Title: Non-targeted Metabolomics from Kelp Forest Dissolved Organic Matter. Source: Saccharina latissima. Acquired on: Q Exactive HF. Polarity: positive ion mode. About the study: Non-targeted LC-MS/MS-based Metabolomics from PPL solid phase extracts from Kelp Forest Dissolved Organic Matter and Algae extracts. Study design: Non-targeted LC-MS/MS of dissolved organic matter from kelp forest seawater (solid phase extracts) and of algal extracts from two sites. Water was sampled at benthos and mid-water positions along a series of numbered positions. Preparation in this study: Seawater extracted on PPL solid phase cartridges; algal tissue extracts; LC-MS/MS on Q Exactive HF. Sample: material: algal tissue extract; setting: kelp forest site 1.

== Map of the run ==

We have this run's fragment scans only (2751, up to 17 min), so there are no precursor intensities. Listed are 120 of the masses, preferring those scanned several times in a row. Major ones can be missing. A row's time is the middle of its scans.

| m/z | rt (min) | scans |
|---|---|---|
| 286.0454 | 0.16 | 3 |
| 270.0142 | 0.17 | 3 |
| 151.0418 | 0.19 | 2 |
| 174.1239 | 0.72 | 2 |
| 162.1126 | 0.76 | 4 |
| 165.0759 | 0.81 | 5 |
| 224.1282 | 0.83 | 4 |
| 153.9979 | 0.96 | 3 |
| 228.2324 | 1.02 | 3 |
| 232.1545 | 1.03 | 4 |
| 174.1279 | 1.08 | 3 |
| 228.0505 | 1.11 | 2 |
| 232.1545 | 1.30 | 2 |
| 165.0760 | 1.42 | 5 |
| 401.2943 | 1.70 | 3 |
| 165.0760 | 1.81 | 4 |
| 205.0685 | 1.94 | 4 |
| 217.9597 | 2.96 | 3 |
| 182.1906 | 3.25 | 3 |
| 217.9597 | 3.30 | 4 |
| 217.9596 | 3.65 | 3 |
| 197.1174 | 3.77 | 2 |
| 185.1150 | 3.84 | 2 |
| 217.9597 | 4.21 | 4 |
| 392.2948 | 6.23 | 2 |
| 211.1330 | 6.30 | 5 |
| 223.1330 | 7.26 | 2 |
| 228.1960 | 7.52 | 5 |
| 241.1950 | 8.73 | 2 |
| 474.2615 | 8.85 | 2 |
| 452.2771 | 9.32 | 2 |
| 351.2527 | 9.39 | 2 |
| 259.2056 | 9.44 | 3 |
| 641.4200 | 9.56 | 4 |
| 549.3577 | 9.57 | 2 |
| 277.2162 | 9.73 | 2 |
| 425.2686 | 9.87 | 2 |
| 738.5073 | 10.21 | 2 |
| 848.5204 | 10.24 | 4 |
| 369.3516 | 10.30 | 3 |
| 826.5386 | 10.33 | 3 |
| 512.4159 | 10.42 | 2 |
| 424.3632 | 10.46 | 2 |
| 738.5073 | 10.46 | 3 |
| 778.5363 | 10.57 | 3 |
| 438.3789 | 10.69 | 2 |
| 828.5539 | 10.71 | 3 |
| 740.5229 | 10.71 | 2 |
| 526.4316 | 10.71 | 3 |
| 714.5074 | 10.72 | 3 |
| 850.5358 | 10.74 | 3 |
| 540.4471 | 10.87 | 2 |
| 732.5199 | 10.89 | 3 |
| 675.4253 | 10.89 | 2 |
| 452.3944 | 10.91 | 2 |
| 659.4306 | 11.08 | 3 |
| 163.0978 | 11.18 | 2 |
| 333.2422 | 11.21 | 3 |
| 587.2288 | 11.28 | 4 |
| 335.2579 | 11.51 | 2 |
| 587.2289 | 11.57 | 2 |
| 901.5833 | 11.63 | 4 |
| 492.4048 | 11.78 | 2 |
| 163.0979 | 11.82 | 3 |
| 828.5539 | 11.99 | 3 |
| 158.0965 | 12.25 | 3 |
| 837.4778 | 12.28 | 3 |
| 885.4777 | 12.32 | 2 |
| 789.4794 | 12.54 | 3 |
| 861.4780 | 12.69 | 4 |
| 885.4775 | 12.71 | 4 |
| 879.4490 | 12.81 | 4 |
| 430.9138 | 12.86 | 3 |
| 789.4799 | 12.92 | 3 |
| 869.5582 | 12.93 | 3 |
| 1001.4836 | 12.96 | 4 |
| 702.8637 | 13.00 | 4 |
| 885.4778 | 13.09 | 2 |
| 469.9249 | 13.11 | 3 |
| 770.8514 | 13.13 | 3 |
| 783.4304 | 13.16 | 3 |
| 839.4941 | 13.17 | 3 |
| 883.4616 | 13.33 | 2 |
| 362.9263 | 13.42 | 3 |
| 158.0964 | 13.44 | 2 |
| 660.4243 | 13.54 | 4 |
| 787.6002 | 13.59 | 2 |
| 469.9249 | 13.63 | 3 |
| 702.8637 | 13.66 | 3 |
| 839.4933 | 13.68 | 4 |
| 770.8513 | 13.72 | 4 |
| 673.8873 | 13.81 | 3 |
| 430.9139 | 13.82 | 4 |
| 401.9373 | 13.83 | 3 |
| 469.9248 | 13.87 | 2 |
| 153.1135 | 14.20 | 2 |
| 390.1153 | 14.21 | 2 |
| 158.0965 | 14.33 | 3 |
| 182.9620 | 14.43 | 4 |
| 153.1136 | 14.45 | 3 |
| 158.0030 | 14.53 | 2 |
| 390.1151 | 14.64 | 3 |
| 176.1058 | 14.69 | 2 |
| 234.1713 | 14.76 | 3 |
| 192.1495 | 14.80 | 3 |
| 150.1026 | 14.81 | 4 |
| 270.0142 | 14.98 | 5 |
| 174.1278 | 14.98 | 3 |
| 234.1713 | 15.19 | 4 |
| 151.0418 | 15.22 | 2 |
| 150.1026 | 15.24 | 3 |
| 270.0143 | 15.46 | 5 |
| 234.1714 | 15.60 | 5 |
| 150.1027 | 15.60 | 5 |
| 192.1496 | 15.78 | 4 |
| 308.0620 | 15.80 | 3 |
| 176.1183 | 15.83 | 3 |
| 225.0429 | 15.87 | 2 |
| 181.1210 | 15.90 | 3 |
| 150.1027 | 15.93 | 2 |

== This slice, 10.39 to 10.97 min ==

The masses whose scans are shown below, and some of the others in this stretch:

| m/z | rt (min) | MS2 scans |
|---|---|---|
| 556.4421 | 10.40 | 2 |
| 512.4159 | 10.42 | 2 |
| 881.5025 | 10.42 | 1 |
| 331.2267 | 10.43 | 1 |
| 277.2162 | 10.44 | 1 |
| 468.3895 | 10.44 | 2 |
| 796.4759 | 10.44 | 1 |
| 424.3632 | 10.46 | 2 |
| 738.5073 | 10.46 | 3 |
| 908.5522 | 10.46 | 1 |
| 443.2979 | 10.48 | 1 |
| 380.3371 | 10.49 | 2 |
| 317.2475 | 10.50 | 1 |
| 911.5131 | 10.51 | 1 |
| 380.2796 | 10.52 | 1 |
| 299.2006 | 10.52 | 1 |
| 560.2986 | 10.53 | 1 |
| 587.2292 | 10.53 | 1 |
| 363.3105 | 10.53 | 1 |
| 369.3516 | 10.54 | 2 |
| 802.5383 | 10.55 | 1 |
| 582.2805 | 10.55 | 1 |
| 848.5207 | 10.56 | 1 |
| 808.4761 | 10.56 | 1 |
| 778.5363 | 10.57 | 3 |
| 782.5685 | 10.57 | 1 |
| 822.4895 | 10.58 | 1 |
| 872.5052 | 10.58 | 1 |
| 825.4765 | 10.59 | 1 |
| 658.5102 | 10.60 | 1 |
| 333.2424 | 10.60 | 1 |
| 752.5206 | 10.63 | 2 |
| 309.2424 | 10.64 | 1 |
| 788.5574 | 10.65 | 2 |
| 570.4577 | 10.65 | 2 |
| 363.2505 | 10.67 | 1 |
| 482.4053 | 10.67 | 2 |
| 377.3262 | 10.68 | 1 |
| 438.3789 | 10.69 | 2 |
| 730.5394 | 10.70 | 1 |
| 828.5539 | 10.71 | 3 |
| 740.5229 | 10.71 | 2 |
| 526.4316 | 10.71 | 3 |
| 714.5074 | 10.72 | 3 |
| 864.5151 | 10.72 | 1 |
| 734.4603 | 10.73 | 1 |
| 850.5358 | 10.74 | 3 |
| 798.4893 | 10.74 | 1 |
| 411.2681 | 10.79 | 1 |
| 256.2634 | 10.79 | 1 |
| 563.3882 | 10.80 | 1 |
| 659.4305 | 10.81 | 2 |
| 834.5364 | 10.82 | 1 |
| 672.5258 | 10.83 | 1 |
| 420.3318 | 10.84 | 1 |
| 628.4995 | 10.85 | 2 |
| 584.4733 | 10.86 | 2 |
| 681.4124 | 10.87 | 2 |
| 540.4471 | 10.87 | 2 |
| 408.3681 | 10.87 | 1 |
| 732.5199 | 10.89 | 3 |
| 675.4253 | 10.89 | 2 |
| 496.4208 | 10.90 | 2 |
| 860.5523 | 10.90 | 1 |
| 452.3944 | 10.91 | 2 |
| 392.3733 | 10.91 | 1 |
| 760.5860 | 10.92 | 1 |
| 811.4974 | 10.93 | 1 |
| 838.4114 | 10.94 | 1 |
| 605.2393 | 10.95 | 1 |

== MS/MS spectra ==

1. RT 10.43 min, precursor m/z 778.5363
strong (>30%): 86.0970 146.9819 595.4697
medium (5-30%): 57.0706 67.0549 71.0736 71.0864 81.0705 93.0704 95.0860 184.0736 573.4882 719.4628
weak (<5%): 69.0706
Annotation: Likely formula C42H78NO8P ([M+Na]+, ion C42H78NNaO8P+).
Peak formulas, by exact mass: m/z 57.0706 C4H9+; m/z 67.0549 C5H7+; m/z 69.0706 C5H9+; m/z 71.0864 C5H11+; m/z 81.0705 C6H9+; m/z 86.0970 C5H12N+; m/z 93.0704 C7H9+; m/z 95.0860 C7H11+; m/z 146.9819 C2H5NaO4P+; m/z 719.4628 C39H69NaO8P+ (loss of C3H9N)

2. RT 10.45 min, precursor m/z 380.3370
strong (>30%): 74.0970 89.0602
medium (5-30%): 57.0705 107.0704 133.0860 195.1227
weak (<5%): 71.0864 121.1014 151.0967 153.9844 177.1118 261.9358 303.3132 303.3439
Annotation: Ion formula C20H46NO5+; adduct and structure open.
Peak formulas, by exact mass: m/z 57.0705 C4H9+; m/z 107.0704 C4H11O3+; m/z 151.0967 C6H15O4+; m/z 195.1227 C8H19O5+

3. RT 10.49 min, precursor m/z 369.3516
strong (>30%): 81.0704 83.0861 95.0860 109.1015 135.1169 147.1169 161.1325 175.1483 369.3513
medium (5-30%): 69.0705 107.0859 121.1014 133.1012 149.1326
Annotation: Ion formula C27H45+; adduct and structure open.
Peak formulas, by exact mass: m/z 69.0705 C5H9+; m/z 81.0704 C6H9+; m/z 83.0861 C6H11+; m/z 95.0860 C7H11+; m/z 107.0859 C8H11+; m/z 109.1015 C8H13+; m/z 121.1014 C9H13+; m/z 133.1012 C10H13+; m/z 135.1169 C10H15+; m/z 147.1169 C11H15+; m/z 149.1326 C11H17+; m/z 161.1325 C12H17+; m/z 175.1483 C13H19+; m/z 369.3513 C27H45+ precursor

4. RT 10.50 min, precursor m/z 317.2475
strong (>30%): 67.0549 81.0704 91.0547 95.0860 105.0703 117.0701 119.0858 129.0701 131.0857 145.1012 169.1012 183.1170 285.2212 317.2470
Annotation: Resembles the [M+H-H2O]+ spectrum of FA 20:4;O (m/z 303.2319); the precursor differs by +CH2. Ion formula C21H33O2+. Likely change: one more CH2 (methylated form or homolog).
Peak formulas, by exact mass: m/z 67.0549 C5H7+; m/z 81.0704 C6H9+; m/z 91.0547 C7H7+; m/z 95.0860 C7H11+; m/z 105.0703 C8H9+; m/z 117.0701 C9H9+; m/z 119.0858 C9H11+; m/z 129.0701 C10H9+; m/z 131.0857 C10H11+; m/z 145.1012 C11H13+; m/z 169.1012 C13H13+; m/z 285.2212 C20H29O+ (loss of CH4O); m/z 317.2470 C21H33O2+ precursor

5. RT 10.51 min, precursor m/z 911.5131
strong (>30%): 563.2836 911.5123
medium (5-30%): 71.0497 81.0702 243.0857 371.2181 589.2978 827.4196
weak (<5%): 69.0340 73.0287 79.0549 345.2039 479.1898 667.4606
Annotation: Small ions: 81.0702 C6H9+, 79.0549 C6H7+, 73.0287 C3H5O2+, 71.0497 C4H7O+, 69.0340 C4H5O+.

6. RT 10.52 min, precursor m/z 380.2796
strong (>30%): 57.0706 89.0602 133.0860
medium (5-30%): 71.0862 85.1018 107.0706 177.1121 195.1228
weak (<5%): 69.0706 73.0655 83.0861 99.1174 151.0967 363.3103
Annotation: Ion formula C22H38NO4+; adduct and structure open.
Peak formulas, by exact mass: m/z 57.0706 C4H9+; m/z 71.0862 C5H11+; m/z 73.0655 C4H9O+; m/z 85.1018 C6H13+; m/z 107.0706 C4H11O3+; m/z 151.0967 C6H15O4+

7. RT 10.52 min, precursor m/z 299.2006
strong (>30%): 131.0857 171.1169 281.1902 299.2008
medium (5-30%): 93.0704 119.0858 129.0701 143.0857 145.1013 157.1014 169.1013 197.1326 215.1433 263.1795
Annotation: Ion formula C20H27O2+; adduct and structure open.
Peak formulas, by exact mass: m/z 93.0704 C7H9+; m/z 119.0858 C9H11+; m/z 129.0701 C10H9+; m/z 131.0857 C10H11+; m/z 143.0857 C11H11+; m/z 145.1013 C11H13+; m/z 157.1014 C12H13+; m/z 169.1013 C13H13+; m/z 171.1169 C13H15+; m/z 197.1326 C15H17+; m/z 215.1433 C15H19O+ (loss of C5H8O); m/z 263.1795 C20H23+ (loss of 2 H2O); m/z 281.1902 C20H25O+ (loss of H2O); m/z 299.2008 C20H27O2+ precursor

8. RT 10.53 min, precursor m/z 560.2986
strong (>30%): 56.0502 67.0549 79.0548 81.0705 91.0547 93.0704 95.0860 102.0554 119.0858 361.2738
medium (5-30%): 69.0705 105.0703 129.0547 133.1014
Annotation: Likely formula C27H46NO9P ([M+H]+, ion C27H47NO9P+).
Peak formulas, by exact mass: m/z 56.0502 C3H6N+; m/z 67.0549 C5H7+; m/z 69.0705 C5H9+; m/z 79.0548 C6H7+; m/z 81.0705 C6H9+; m/z 91.0547 C7H7+; m/z 93.0704 C7H9+; m/z 95.0860 C7H11+; m/z 102.0554 C4H8NO2+; m/z 105.0703 C8H9+; m/z 119.0858 C9H11+; m/z 129.0547 C6H9O3+; m/z 133.1014 C10H13+; m/z 361.2738 C23H37O3+

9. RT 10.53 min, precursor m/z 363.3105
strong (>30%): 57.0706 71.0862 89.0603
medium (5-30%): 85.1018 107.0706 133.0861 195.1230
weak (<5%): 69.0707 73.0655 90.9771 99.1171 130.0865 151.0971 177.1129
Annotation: Putatively 3,6,9,12-Tetraoxatetracosan-1-ol (C20H42O5, [M+H]+): CCCCCCCCCCCCOCCOCCOCCOCCO The spectrum does not place double bonds or branches.
Peak formulas, by exact mass: m/z 57.0706 C4H9+; m/z 69.0707 C5H9+; m/z 71.0862 C5H11+; m/z 73.0655 C4H9O+; m/z 85.1018 C6H13+; m/z 99.1171 C7H15+; m/z 107.0706 C4H11O3+; m/z 151.0971 C6H15O4+; m/z 195.1230 C8H19O5+

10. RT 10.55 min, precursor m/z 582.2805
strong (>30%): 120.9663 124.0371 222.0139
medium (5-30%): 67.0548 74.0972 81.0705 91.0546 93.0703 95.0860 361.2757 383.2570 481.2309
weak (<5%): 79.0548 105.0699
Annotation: Comes out with scan 8, and the two masses fit one molecule, C27H46NO9P, as [M+H]+ there and [M+Na]+ here. That would make the ion C27H46NNaO9P+.
Peak formulas, by exact mass: m/z 67.0548 C5H7+; m/z 74.0972 C4H12N+; m/z 79.0548 C6H7+; m/z 81.0705 C6H9+; m/z 91.0546 C7H7+; m/z 93.0703 C7H9+; m/z 95.0860 C7H11+; m/z 105.0699 C8H9+; m/z 124.0371 C4H7NNaO2+; m/z 222.0139 C4H10NNaO6P+; m/z 361.2757 C23H37O3+
Possible structures for C27H46NO9P [M+Na]+ (probability): CCCCCC=CCC=CCC=CCC=CCCCC(=O)OC(CO)COP(=O)(O)OCC(N)C(=O)OC (in silico) 0.04; CCCCCC=CCC=CCC=CCC=CCCCC(=O)OC(CO)COP(=O)(O)OCCNCC(=O)O (in silico) 0.03; CCCCCC=CCC=CCC=CCC=CCCCC(=O)OCC(O)COP(=O)(O)OCCNCC(=O)O (in silico) 0.03; not listed 0.90

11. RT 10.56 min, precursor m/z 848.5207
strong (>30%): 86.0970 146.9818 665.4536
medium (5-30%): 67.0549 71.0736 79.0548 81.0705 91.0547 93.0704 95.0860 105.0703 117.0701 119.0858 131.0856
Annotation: Likely formula C48H76NO8P ([M+Na]+, ion C48H76NNaO8P+).
Peak formulas, by exact mass: m/z 67.0549 C5H7+; m/z 79.0548 C6H7+; m/z 81.0705 C6H9+; m/z 86.0970 C5H12N+; m/z 91.0547 C7H7+; m/z 93.0704 C7H9+; m/z 95.0860 C7H11+; m/z 105.0703 C8H9+; m/z 117.0701 C9H9+; m/z 119.0858 C9H11+; m/z 131.0856 C10H11+; m/z 146.9818 C2H5NaO4P+; m/z 665.4536 C36H67NaO7P+

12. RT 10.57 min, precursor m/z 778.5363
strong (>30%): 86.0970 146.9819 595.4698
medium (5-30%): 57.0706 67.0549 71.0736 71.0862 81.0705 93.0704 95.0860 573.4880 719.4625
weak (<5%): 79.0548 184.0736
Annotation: Likely formula C42H78NO8P ([M+Na]+, ion C42H78NNaO8P+). Likely class: Glycerophospholipids.
Peak formulas, by exact mass: m/z 57.0706 C4H9+; m/z 67.0549 C5H7+; m/z 71.0862 C5H11+; m/z 79.0548 C6H7+; m/z 81.0705 C6H9+; m/z 86.0970 C5H12N+; m/z 93.0704 C7H9+; m/z 95.0860 C7H11+; m/z 146.9819 C2H5NaO4P+; m/z 719.4625 C39H69NaO8P+ (loss of C3H9N)

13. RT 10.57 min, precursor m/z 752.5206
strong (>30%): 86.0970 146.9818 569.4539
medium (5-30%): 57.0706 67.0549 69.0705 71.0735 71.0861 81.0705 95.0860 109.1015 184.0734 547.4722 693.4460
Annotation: Tentatively the lipid PC 32:2 (C40H76NO8P, [M+Na]+).
Peak formulas, by exact mass: m/z 57.0706 C4H9+; m/z 67.0549 C5H7+; m/z 69.0705 C5H9+; m/z 71.0861 C5H11+; m/z 81.0705 C6H9+; m/z 86.0970 C5H12N+; m/z 95.0860 C7H11+; m/z 109.1015 C8H13+; m/z 146.9818 C2H5NaO4P+

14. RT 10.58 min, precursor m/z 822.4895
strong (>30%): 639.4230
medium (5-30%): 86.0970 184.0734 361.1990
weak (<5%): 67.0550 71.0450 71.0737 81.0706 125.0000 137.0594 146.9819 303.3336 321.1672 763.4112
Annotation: Tentatively the lipid PC 34:5;O3 (C42H74NO11P, [M+Na]+).
Peak formulas, by exact mass: m/z 86.0970 C5H12N+; m/z 146.9819 C2H5NaO4P+; m/z 639.4230 C30H65NaO10P+

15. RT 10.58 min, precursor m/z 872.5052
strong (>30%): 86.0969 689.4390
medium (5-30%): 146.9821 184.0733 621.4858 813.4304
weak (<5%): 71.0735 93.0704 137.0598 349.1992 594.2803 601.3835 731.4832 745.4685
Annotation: Likely formula C46H76NO11P ([M+Na]+, ion C46H76NNaO11P+).
Peak formulas, by exact mass: m/z 86.0969 C5H12N+; m/z 146.9821 C2H5NaO4P+

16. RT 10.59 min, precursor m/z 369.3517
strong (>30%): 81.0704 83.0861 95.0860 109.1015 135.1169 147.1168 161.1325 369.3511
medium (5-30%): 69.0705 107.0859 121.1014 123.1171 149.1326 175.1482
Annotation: Ion formula C27H45+; adduct and structure open. Likely class: Steroids and steroid derivatives.
Peak formulas, by exact mass: m/z 69.0705 C5H9+; m/z 81.0704 C6H9+; m/z 83.0861 C6H11+; m/z 95.0860 C7H11+; m/z 107.0859 C8H11+; m/z 109.1015 C8H13+; m/z 121.1014 C9H13+; m/z 123.1171 C9H15+; m/z 135.1169 C10H15+; m/z 147.1168 C11H15+; m/z 149.1326 C11H17+; m/z 161.1325 C12H17+; m/z 175.1482 C13H19+; m/z 369.3511 C27H45+ precursor

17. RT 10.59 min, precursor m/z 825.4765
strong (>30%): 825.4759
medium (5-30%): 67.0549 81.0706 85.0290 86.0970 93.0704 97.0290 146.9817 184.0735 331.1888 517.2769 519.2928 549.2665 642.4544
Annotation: Small ions: 97.0290 C5H5O2+, 93.0704 C7H9+, 86.0970 C5H12N+, 85.0290 C4H5O2+, 81.0706 C6H9+, 67.0549 C5H7+.

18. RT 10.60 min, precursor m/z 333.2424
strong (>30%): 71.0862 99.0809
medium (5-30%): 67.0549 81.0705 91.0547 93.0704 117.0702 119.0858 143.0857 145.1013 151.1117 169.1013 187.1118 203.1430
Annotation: Ion formula C21H33O3+; adduct and structure open.
Peak formulas, by exact mass: m/z 67.0549 C5H7+; m/z 71.0862 C5H11+; m/z 81.0705 C6H9+; m/z 91.0547 C7H7+; m/z 93.0704 C7H9+; m/z 99.0809 C6H11O+; m/z 117.0702 C9H9+; m/z 119.0858 C9H11+; m/z 143.0857 C11H11+; m/z 145.1013 C11H13+; m/z 151.1117 C10H15O+; m/z 169.1013 C13H13+; m/z 187.1118 C13H15O+; m/z 203.1430 C14H19O+

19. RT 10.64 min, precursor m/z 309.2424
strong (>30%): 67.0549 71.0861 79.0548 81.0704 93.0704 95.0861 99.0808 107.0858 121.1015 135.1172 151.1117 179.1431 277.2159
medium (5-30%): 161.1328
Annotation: Tentatively the lipid FA 18:3;O methyl ester (C19H32O3, [M+H]+).
Peak formulas, by exact mass: m/z 67.0549 C5H7+; m/z 71.0861 C5H11+; m/z 79.0548 C6H7+; m/z 81.0704 C6H9+; m/z 93.0704 C7H9+; m/z 95.0861 C7H11+; m/z 99.0808 C6H11O+; m/z 107.0858 C8H11+; m/z 121.1015 C9H13+; m/z 135.1172 C10H15+; m/z 151.1117 C10H15O+; m/z 161.1328 C12H17+; m/z 179.1431 C12H19O+

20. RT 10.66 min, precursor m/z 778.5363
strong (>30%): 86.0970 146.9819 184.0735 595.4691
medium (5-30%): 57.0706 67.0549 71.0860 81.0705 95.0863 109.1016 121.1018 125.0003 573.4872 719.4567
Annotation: Likely formula C42H78NO8P ([M+Na]+, ion C42H78NNaO8P+).
Peak formulas, by exact mass: m/z 57.0706 C4H9+; m/z 67.0549 C5H7+; m/z 71.0860 C5H11+; m/z 81.0705 C6H9+; m/z 86.0970 C5H12N+; m/z 95.0863 C7H11+; m/z 109.1016 C8H13+; m/z 121.1018 C9H13+; m/z 146.9819 C2H5NaO4P+; m/z 573.4872 C35H66NaO4+

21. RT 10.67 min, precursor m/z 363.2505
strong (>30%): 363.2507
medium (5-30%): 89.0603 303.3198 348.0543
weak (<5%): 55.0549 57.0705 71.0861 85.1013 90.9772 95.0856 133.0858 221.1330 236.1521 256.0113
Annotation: Small ions: 95.0856 C7H11+, 89.0603 C4H9O2+, 85.1013 C6H13+, 71.0861 C5H11+, 57.0705 C4H9+, 55.0549 C4H7+.

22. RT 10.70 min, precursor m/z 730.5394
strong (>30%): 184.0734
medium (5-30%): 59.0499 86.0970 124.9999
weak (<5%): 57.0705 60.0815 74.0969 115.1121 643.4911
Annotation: Comes out with scan 13, and together they fit one molecule, C40H76NO8P, as [M+Na]+ there and [M+H]+ here. Level 3: PC 32:2 | C40H76NO8P | [M+H]+.
Peak formulas, by exact mass: m/z 59.0499 C3H7O+; m/z 86.0970 C5H12N+; m/z 124.9999 C2H6O4P+; m/z 184.0734 C5H15NO4P+

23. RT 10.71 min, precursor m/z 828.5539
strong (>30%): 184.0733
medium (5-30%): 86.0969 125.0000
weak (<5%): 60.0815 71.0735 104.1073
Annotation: Lipid: PC 40:9 (C48H78NO8P, [M+H]+).
Peak formulas, by exact mass: m/z 60.0815 C3H10N+; m/z 86.0969 C5H12N+; m/z 125.0000 C2H6O4P+; m/z 184.0733 C5H15NO4P+

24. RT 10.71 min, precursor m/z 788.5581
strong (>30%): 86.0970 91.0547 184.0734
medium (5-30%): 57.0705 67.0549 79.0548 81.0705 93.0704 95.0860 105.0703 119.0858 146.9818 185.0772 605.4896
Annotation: Small ions: 119.0858 C9H11+, 105.0703 C8H9+, 95.0860 C7H11+, 93.0704 C7H9+, 91.0547 C7H7+, 86.0970 C5H12N+, 81.0705 C6H9+, 79.0548 C6H7+, 67.0549 C5H7+, 57.0705 C4H9+.

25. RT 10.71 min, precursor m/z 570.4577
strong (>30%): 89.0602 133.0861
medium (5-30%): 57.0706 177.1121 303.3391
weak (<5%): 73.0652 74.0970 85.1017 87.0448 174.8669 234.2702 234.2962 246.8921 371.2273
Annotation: Likely formula C29H60O9 ([M+NH4]+, ion C29H64NO9+).
Peak formulas, by exact mass: m/z 57.0706 C4H9+; m/z 89.0602 C4H9O2+; m/z 133.0861 C6H13O3+; m/z 177.1121 C8H17O4+
Possible structures for C29H60O9 [M+NH4]+ (probability): CCCCCCCCCCCC(C)OCCOCCOCCOCCOCCOCCOCCOCCO 0.26; CCCCCCCCCCCCCOCCOCCOCCOCCOCCOCCOCCOCCO 0.14; CCCCCCCCCCC(CC)OCCOCCOCCOCCOCCOCCOCCOCCO (in silico) 0.04; CCCCCCC(CCCCCC)OCCOCCOCCOCCOCCOCCOCCOCCO (in silico) 0.03; not listed 0.53

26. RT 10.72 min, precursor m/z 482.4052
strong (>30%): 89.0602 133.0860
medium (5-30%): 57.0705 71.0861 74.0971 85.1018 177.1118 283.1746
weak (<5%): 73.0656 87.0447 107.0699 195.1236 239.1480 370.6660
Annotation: Likely formula C25H52O7 ([M+NH4]+, ion C25H56NO7+).
Peak formulas, by exact mass: m/z 57.0705 C4H9+; m/z 71.0861 C5H11+; m/z 85.1018 C6H13+

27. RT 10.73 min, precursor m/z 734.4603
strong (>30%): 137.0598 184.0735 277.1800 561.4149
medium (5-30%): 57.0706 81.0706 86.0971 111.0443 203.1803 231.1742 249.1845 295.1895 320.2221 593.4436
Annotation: Mass differences fit C2H8NO4P to 593.4436. Small ions: 111.0443 C6H7O2+, 86.0971 C5H12N+, 81.0706 C6H9+, 57.0706 C4H9+.

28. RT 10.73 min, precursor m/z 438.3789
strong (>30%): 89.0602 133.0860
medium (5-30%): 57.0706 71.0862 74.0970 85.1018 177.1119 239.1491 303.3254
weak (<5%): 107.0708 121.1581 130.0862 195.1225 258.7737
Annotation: Likely formula C23H48O6 ([M+NH4]+, ion C23H52NO6+).
Peak formulas, by exact mass: m/z 57.0706 C4H9+; m/z 71.0862 C5H11+; m/z 85.1018 C6H13+; m/z 195.1225 C8H19O5+; m/z 239.1491 C10H23O6+
Possible structures for C23H48O6 [M+NH4]+ (probability): 2-[2-[2-[2-(2-tridecoxyethoxy)ethoxy]ethoxy]ethoxy]ethanol, CCCCCCCCCCCCCOCCOCCOCCOCCOCCO 0.19; CCCCCCCCCCCC(C)OCCOCCOCCOCCOCCO (in silico) 0.13; not listed 0.68

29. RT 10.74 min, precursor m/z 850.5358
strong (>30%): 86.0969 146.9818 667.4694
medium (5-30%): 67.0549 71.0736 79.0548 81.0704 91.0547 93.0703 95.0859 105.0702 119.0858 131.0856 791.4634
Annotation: Comes out with scan 23, and together they fit one molecule, C48H78NO8P, as [M+H]+ there and [M+Na]+ here. So this ion is probably C48H78NNaO8P+.
Peak formulas, by exact mass: m/z 67.0549 C5H7+; m/z 79.0548 C6H7+; m/z 81.0704 C6H9+; m/z 86.0969 C5H12N+; m/z 91.0547 C7H7+; m/z 93.0703 C7H9+; m/z 95.0859 C7H11+; m/z 105.0702 C8H9+; m/z 119.0858 C9H11+; m/z 131.0856 C10H11+; m/z 146.9818 C2H5NaO4P+; m/z 667.4694 C36H69NaO7P+; m/z 791.4634 C45H69NaO8P+ (loss of C3H9N)

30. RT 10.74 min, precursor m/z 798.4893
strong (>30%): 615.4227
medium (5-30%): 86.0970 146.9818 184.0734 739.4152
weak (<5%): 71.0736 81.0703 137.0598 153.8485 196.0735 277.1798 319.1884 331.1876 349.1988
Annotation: Likely formula C40H74NO11P ([M+Na]+, ion C40H74NNaO11P+).

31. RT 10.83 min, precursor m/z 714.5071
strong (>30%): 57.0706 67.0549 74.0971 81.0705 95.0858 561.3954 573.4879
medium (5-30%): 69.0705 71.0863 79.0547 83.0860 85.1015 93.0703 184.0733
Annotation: Ion formula C39H73NO8P+; adduct and structure open. Likely class: Glycerophospholipids.
Peak formulas, by exact mass: m/z 57.0706 C4H9+; m/z 67.0549 C5H7+; m/z 69.0705 C5H9+; m/z 71.0863 C5H11+; m/z 74.0971 C4H12N+; m/z 79.0547 C6H7+; m/z 81.0705 C6H9+; m/z 83.0860 C6H11+; m/z 85.1015 C6H13+; m/z 93.0703 C7H9+; m/z 95.0858 C7H11+; m/z 184.0733 C5H15NO4P+; m/z 573.4879 C37H65O4+

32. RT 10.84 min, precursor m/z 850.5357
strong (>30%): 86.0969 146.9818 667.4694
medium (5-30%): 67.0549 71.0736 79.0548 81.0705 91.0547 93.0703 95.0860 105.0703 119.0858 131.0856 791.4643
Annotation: Comes out with scan 23, and together they fit one molecule, C48H78NO8P, as [M+H]+ there and [M+Na]+ here. So this ion is probably C48H78NNaO8P+.
Peak formulas, by exact mass: m/z 67.0549 C5H7+; m/z 79.0548 C6H7+; m/z 81.0705 C6H9+; m/z 86.0969 C5H12N+; m/z 91.0547 C7H7+; m/z 93.0703 C7H9+; m/z 95.0860 C7H11+; m/z 105.0703 C8H9+; m/z 119.0858 C9H11+; m/z 131.0856 C10H11+; m/z 146.9818 C2H5NaO4P+; m/z 667.4694 C36H69NaO7P+; m/z 791.4643 C45H69NaO8P+ (loss of C3H9N)

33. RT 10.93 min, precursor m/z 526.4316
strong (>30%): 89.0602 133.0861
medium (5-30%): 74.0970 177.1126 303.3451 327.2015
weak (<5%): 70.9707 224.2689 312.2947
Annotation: Likely formula C27H56O8 ([M+NH4]+, ion C27H60NO8+).
Peak formulas, by exact mass: m/z 327.2015 C14H31O8+
Possible structures for C27H56O8 [M+NH4]+ (probability): CCCCCCCCCCCCCOCCOCCOCCOCCOCCOCCOCCO 0.19; CCCCCCCCCCCC(C)OCCOCCOCCOCCOCCOCCOCCO (in silico) 0.10; not listed 0.71

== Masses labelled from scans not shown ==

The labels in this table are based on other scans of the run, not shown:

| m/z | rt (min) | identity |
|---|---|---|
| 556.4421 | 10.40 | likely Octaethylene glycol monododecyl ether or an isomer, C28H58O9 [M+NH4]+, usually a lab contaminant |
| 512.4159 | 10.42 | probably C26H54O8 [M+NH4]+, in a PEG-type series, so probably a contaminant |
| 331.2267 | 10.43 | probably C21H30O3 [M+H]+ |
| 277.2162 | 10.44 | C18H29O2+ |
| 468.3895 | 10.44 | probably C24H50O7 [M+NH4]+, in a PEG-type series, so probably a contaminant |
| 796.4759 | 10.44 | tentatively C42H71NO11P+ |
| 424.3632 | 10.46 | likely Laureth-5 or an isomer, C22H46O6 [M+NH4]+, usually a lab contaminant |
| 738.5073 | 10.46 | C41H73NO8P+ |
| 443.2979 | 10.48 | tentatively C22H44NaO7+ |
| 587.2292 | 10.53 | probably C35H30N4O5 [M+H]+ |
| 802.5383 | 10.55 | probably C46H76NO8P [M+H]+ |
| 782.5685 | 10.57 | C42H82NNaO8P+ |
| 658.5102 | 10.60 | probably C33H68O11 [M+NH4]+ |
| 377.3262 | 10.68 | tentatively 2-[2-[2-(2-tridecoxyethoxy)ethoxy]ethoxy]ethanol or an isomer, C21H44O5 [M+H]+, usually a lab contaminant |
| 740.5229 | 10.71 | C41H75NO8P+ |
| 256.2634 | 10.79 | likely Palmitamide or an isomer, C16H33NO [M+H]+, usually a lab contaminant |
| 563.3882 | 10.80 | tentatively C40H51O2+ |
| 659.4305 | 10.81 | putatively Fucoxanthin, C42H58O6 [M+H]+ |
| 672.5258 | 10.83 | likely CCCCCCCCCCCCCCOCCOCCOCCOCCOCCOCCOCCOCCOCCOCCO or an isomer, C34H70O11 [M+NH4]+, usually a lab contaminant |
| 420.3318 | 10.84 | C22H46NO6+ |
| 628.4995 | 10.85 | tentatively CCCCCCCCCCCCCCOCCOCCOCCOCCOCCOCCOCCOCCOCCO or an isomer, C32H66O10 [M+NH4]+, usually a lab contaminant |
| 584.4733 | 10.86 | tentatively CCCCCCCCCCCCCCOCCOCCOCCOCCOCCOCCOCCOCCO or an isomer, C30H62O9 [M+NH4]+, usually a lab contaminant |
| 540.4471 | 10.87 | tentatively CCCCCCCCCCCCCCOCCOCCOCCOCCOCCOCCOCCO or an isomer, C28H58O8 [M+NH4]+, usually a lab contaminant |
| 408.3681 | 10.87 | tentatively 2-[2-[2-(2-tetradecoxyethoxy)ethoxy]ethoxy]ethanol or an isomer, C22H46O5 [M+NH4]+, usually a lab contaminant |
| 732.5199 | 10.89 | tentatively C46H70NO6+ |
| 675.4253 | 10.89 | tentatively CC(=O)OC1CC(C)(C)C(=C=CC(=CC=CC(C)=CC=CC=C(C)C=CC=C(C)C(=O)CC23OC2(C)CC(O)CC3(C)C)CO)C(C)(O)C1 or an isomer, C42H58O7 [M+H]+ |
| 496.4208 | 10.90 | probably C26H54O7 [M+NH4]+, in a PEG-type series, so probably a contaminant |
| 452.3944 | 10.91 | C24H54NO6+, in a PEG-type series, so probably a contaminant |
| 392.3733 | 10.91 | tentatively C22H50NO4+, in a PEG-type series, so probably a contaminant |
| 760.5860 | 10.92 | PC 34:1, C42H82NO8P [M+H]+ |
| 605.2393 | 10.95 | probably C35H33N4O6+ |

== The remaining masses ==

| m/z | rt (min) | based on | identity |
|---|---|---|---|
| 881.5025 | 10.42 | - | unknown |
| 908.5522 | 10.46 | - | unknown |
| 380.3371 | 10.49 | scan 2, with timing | probably [M+NH4]+ of the molecule that gives 363.3105 (putatively 3,6,9,12-Tetraoxatetracosan-1-ol or an isomer), usually a lab contaminant |
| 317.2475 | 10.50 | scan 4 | C21H33O2+ |
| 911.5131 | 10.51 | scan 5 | unknown |
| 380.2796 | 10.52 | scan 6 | C22H38NO4+ |
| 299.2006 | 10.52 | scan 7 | C20H27O2+ |
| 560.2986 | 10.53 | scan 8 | probably C27H46NO9P [M+H]+ |
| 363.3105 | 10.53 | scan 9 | putatively 3,6,9,12-Tetraoxatetracosan-1-ol or an isomer, C20H42O5 [M+H]+, usually a lab contaminant |
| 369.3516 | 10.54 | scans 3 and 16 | C27H45+ |
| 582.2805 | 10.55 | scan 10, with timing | probably [M+Na]+ of the molecule that gives 560.2986 (C27H46NO9P) |
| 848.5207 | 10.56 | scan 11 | probably C48H76NO8P [M+Na]+ |
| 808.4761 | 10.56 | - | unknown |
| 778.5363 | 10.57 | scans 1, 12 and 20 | probably C42H78NO8P [M+Na]+ |
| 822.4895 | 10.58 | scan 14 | tentatively PC 34:5;O3, C42H74NO11P [M+Na]+ |
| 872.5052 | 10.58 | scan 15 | probably C46H76NO11P [M+Na]+ |
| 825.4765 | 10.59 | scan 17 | unknown |
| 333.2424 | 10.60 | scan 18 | C21H33O3+ |
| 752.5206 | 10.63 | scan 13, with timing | probably [M+Na]+ of the molecule that gives 730.5394 (PC 32:2) |
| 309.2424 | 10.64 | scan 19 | tentatively FA 18:3;O methyl ester, C19H32O3 [M+H]+ |
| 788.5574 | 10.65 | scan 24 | unknown |
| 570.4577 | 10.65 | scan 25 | probably C29H60O9 [M+NH4]+, in a PEG-type series, so probably a contaminant |
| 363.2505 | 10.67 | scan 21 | unknown |
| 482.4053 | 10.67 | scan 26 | probably C25H52O7 [M+NH4]+, in a PEG-type series, so probably a contaminant |
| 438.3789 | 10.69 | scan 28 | probably C23H48O6 [M+NH4]+, in a PEG-type series, so probably a contaminant |
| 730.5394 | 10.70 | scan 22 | PC 32:2, C40H76NO8P [M+H]+ |
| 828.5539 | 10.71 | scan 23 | PC 40:9, C48H78NO8P [M+H]+ |
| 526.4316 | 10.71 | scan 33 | probably C27H56O8 [M+NH4]+, in a PEG-type series, so probably a contaminant |
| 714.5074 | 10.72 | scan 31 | C39H73NO8P+ |
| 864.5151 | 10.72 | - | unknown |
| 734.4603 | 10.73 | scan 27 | unknown |
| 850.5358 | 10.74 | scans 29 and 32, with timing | probably [M+Na]+ of the molecule that gives 828.5539 (PC 40:9) |
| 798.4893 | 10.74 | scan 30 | probably C40H74NO11P [M+Na]+ |
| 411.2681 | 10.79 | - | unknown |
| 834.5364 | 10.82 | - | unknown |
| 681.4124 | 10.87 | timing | probably [M+Na]+ of the molecule that gives 659.4305 (putatively Fucoxanthin) |
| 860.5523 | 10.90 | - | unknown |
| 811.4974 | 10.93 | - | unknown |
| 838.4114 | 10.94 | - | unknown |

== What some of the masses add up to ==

- At 10.53 min, 2 masses probably come from one molecule, C27H46NO9P: 560.2986 [M+H]+ and 582.2805 [M+Na]+.
- At 10.53 min, 2 masses probably come from one molecule, putatively 3,6,9,12-Tetraoxatetracosan-1-ol or an isomer (C20H42O5), usually a lab contaminant: 363.3105 [M+H]+ and 380.3371 [M+NH4]+.
- At 10.70 min, 2 masses probably come from one molecule, PC 32:2 (C40H76NO8P): 730.5394 [M+H]+ and 752.5206 [M+Na]+.
- At 10.71 min, 2 masses probably come from one molecule, PC 40:9 (C48H78NO8P): 828.5539 [M+H]+ and 850.5358 [M+Na]+.
- At 10.81 min, 2 masses probably come from one molecule, putatively Fucoxanthin (C42H58O6): 659.4305 [M+H]+ and 681.4124 [M+Na]+.